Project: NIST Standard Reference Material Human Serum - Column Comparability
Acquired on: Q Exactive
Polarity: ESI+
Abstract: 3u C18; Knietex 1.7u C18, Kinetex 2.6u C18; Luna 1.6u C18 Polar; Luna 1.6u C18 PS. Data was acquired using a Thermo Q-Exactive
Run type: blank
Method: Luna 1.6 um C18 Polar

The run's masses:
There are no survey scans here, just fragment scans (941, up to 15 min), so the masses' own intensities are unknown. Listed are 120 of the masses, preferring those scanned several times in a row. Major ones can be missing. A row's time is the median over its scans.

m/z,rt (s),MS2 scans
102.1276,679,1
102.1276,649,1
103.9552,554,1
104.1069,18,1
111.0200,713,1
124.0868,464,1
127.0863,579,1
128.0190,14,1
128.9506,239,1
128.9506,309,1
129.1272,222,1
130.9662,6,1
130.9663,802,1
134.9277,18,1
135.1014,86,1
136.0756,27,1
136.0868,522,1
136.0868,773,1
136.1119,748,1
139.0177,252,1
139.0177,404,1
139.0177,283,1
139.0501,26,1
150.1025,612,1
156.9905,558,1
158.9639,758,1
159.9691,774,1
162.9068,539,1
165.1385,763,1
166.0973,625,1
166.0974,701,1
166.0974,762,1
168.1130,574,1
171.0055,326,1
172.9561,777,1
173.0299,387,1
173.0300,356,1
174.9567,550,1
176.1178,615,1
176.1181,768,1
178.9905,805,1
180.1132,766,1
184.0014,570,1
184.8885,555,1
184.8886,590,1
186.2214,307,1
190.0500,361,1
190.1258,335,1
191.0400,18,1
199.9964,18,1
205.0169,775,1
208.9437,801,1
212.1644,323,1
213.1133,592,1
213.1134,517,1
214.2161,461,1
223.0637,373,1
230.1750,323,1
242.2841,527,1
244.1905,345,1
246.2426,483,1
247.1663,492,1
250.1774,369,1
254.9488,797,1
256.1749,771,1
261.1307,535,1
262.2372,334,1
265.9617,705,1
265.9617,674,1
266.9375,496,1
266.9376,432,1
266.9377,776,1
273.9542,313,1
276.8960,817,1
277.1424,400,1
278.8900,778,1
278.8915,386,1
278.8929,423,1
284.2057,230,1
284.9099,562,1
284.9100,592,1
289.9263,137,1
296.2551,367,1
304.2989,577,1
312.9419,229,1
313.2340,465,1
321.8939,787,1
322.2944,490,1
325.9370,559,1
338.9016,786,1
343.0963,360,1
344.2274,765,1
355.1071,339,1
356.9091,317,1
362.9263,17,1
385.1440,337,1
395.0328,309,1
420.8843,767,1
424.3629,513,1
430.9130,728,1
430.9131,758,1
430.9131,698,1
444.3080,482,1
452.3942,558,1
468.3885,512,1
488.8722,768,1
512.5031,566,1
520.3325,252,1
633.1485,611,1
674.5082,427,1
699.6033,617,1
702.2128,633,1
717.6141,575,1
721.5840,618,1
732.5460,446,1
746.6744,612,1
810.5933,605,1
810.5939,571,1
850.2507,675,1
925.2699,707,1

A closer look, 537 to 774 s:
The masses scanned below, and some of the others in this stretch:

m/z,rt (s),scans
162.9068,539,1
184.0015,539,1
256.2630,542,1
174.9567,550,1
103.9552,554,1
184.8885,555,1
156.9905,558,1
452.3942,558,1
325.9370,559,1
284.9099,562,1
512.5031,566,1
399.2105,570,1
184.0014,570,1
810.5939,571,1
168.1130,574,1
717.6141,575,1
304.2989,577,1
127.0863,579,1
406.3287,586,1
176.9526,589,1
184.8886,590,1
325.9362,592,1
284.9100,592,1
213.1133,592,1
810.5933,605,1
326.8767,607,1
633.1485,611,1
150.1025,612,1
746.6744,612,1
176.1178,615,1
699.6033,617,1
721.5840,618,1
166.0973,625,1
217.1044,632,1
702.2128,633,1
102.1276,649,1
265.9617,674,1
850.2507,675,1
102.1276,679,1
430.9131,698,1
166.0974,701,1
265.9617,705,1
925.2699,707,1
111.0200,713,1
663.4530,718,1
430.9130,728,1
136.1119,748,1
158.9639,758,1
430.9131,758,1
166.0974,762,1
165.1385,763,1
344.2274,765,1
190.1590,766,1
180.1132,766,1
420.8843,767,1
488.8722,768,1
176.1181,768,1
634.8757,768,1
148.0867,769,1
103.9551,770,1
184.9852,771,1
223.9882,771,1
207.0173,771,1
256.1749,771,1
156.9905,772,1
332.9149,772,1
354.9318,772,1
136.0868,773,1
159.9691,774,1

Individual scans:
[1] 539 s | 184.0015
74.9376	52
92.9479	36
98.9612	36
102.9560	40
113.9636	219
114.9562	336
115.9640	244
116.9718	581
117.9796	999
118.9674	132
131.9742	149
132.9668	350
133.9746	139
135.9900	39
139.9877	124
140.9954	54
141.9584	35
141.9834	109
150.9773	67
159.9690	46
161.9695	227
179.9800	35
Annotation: Reads as inorganic or metal-containing ion. (p = 0.80)

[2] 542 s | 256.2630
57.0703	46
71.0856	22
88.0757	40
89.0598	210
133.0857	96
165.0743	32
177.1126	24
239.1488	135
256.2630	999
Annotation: The ion is C16H34NO+.

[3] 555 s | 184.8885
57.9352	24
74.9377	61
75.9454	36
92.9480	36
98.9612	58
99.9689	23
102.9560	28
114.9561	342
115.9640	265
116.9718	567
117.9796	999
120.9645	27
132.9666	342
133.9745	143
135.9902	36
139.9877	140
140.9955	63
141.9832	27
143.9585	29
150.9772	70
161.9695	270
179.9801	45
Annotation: Reads as inorganic or metal-containing ion. (p = 0.80)

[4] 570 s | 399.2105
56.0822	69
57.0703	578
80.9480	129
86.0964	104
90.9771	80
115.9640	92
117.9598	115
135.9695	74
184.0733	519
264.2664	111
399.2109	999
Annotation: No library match. No confident formula.

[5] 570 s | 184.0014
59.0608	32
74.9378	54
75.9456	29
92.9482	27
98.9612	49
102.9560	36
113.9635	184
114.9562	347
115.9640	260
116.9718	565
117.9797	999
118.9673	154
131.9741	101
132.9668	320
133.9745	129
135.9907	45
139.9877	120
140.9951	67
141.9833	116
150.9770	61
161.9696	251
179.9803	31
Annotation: Reads as inorganic or metal-containing ion. (p = 0.80)

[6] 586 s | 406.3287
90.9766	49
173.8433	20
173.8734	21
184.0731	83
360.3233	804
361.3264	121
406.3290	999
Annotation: Tentative composition C23H45NNaO3+. A better scan would help confirm this. (p = 0.77).
Candidates for C23H45NO3 [M+Na]+, with the chance of each: Serinolamide A, CCCCCCCCCCCCCC=CCCC(=O)N(C)C(CO)COC, p=0.19; none of these, p=0.81
Fragment ions: m/z 360.3233 C22H43NNaO+ loss of CH2O2; m/z 406.3290 C23H45NNaO3+ precursor

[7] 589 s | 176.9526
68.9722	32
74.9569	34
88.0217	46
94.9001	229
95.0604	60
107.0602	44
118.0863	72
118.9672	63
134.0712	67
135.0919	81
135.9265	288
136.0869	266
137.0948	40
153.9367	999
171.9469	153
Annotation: Reads as inorganic or metal-containing ion. A better scan would help confirm this. (p = 0.78)

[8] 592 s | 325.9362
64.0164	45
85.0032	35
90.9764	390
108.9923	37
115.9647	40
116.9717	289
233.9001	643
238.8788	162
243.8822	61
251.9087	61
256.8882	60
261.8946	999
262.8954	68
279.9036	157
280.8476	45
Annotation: Reads as inorganic or metal-containing ion. (p = 0.80)

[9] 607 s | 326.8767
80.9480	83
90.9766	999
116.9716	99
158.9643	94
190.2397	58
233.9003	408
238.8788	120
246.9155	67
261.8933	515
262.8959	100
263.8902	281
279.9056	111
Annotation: Reads as inorganic or metal-containing ion. (p = 0.80)

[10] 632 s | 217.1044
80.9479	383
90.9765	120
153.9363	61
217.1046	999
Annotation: Reads as inorganic or metal-containing ion. (p = 0.80)

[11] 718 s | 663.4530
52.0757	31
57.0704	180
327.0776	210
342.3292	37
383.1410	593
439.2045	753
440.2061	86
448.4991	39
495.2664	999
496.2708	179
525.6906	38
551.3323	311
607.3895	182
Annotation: Likely Tris(2,4-di-tert-butylphenyl)phosphate, CC(C)(C)c1ccc(OP(=O)(Oc2ccc(C(C)(C)C)cc2C(C)(C)C)Oc2ccc(C(C)(C)C)cc2C(C)(C)C)c(C(C)(C)C)c1 (C42H63O4P, [M+H]+). (p = 0.81).
Candidates for C42H63O4P [M+H]+, with the chance of each: Tris(2,4-di-tert-butylphenyl)phosphate, CC(C)(C)c1ccc(OP(=O)(Oc2ccc(C(C)(C)C)cc2C(C)(C)C)Oc2ccc(C(C)(C)C)cc2C(C)(C)C)c(C(C)(C)C)c1, p=0.81; none of these, p=0.19
Fragment ions: m/z 57.0704 C4H9+; m/z 327.0776 C18H16O4P+; m/z 383.1410 C22H24O4P+; m/z 439.2045 C26H32O4P+; m/z 495.2664 C30H40O4P+; m/z 607.3895 C38H56O4P+ loss of C4H8

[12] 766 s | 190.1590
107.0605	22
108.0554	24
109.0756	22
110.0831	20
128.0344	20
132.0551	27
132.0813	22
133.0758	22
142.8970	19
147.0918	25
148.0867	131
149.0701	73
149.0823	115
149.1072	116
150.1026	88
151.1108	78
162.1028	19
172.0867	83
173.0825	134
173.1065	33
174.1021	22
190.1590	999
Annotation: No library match. No confident formula.

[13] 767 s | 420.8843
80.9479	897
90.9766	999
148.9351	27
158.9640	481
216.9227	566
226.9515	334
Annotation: Reads as inorganic or metal-containing ion. (p = 0.80)

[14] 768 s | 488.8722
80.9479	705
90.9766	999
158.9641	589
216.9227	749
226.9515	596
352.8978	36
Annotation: Reads as inorganic or metal-containing ion. (p = 0.80)

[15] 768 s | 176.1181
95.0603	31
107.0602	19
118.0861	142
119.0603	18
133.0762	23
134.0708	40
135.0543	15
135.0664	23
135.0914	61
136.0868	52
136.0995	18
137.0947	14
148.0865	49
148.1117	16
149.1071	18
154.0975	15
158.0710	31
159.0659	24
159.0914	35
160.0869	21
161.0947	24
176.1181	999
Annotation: Tentative composition C10H14N3+. (p = 0.76).
Fragment ions: m/z 95.0603 C5H7N2+ loss of C5H7N; m/z 107.0602 C6H7N2+ loss of C4H7N; m/z 119.0603 C7H7N2+ loss of C3H7N; m/z 133.0762 C8H9N2+ loss of C2H5N; m/z 134.0708 C7H8N3+ loss of C3H6; m/z 135.0914 C8H11N2+ loss of C2H3N; m/z 136.0868 C7H10N3+ loss of C3H4; m/z 136.0995 C8H12N2+•; m/z 148.0865 C8H10N3+ loss of C2H4; m/z 149.1071 C9H13N2+ loss of HCN; m/z 159.0914 C10H11N2+ loss of NH3; m/z 160.0869 C9H10N3+ loss of CH4; m/z 161.0947 C9H11N3+•; m/z 176.1181 C10H14N3+ precursor

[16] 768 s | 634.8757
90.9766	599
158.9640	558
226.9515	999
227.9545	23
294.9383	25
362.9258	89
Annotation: Reads as salt cluster ion. (p = 0.80)

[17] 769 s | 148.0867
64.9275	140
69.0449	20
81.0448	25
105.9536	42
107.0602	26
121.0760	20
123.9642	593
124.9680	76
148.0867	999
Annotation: Tentative composition C8H10N3+. A better scan would help confirm this.

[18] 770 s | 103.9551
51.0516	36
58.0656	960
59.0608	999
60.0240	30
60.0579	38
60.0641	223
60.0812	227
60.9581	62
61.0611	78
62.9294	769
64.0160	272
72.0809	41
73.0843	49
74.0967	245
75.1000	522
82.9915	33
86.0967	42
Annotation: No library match. No confident formula.

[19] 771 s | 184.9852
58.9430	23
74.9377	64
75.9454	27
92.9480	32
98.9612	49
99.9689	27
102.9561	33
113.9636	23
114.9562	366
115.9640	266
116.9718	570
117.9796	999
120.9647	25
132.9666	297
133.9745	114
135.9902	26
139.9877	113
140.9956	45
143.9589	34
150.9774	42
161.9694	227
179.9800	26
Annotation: Reads as inorganic or metal-containing ion. (p = 0.80)

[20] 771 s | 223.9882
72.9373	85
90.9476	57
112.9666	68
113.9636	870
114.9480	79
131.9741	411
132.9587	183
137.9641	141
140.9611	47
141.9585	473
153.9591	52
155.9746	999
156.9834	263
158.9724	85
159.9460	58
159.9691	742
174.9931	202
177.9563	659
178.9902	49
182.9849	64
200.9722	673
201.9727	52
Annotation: Reads as inorganic or metal-containing ion. (p = 0.80)

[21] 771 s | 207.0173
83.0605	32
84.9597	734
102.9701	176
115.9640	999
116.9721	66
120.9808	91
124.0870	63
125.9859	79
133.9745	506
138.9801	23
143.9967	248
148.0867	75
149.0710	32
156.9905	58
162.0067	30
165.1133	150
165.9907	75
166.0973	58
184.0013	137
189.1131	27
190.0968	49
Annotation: Reads as inorganic or metal-containing ion. (p = 0.80)

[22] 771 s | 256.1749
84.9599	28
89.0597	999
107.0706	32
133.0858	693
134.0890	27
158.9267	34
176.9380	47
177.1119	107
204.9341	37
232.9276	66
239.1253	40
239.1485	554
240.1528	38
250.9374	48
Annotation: [M+NH4]+ of C10H22O6; probably pentaethylene glycol, OCCOCCOCCOCCOCCO or a near isomer. (p = 0.74).
Candidates for C10H22O6 [M+NH4]+, with the chance of each: pentaethylene glycol, OCCOCCOCCOCCOCCO, p=0.50; none of these, p=0.50
Fragment ions: m/z 89.0597 C4H9O2+; m/z 133.0858 C6H13O3+; m/z 177.1119 C8H17O4+; m/z 239.1485 C10H23O6+ loss of NH3

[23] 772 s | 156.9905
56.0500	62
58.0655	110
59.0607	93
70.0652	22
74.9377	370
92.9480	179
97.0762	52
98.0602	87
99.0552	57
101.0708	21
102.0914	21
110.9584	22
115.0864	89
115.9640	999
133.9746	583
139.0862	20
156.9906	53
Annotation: Reads as inorganic or metal-containing ion. (p = 0.80)

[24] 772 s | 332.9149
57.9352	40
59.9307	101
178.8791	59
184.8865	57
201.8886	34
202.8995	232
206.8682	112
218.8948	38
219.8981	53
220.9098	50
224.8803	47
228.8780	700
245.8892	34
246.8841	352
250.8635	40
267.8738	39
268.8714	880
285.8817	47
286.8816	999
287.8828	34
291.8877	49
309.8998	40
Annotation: Reads as inorganic or metal-containing ion. (p = 0.80)

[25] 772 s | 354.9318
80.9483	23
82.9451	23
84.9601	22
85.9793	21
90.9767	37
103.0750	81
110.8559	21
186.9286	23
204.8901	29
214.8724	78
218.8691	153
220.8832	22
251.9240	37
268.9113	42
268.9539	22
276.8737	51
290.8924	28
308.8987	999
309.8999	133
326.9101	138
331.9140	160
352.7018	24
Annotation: Reads as inorganic or metal-containing ion. (p = 0.80)

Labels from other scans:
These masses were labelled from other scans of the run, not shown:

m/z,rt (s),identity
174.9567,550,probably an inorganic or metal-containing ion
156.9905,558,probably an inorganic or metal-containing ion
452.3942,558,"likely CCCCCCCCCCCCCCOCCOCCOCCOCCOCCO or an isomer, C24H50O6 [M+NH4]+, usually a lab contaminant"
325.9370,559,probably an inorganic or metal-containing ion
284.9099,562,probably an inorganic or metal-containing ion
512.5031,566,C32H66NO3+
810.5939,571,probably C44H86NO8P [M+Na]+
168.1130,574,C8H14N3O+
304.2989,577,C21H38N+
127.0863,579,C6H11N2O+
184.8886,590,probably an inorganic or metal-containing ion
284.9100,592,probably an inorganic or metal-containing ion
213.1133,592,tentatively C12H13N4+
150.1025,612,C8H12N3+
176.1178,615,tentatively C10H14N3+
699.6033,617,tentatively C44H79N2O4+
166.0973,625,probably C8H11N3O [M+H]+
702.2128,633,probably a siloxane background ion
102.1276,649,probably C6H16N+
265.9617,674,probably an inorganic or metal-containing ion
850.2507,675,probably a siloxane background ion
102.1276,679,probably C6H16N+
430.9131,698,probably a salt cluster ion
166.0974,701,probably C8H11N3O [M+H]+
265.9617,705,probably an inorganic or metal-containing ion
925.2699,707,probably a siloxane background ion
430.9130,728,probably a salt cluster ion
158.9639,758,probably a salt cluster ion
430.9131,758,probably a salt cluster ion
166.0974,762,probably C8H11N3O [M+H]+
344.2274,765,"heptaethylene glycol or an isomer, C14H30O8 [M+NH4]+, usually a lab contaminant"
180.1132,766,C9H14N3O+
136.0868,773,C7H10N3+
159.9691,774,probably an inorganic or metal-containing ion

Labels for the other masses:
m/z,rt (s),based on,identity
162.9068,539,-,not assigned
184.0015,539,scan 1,probably an inorganic or metal-containing ion
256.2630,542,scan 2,probably C16H34NO+
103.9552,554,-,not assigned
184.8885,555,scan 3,probably an inorganic or metal-containing ion
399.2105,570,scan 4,not assigned
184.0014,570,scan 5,probably an inorganic or metal-containing ion
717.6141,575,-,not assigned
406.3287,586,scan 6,tentatively C23H45NNaO3+
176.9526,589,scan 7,probably an inorganic or metal-containing ion
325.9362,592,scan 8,probably an inorganic or metal-containing ion
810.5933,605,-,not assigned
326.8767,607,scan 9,probably an inorganic or metal-containing ion
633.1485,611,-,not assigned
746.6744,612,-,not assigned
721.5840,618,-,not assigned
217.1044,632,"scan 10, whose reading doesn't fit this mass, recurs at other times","not assigned (perhaps background, or a peak's tail)"
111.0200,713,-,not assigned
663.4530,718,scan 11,"likely Tris(2,4-di-tert-butylphenyl)phosphate, C42H63O4P [M+H]+, usually a lab contaminant"
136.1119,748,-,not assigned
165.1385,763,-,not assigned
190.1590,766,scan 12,not assigned
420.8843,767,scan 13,probably an inorganic or metal-containing ion
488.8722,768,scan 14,probably an inorganic or metal-containing ion
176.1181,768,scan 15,tentatively C10H14N3+
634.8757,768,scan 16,probably a salt cluster ion
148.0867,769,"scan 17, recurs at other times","tentatively C8H10N3+ (perhaps background, or a peak's tail)"
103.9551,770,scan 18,not assigned
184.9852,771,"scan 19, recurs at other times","probably an inorganic or metal-containing ion (perhaps background, or a peak's tail)"
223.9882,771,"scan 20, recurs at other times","probably an inorganic or metal-containing ion (perhaps background, or a peak's tail)"
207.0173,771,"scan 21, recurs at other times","probably an inorganic or metal-containing ion (perhaps background, or a peak's tail)"
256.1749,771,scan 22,"likely pentaethylene glycol or an isomer, C10H22O6 [M+NH4]+, usually a lab contaminant"
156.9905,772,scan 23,probably an inorganic or metal-containing ion
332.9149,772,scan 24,probably an inorganic or metal-containing ion
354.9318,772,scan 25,probably an inorganic or metal-containing ion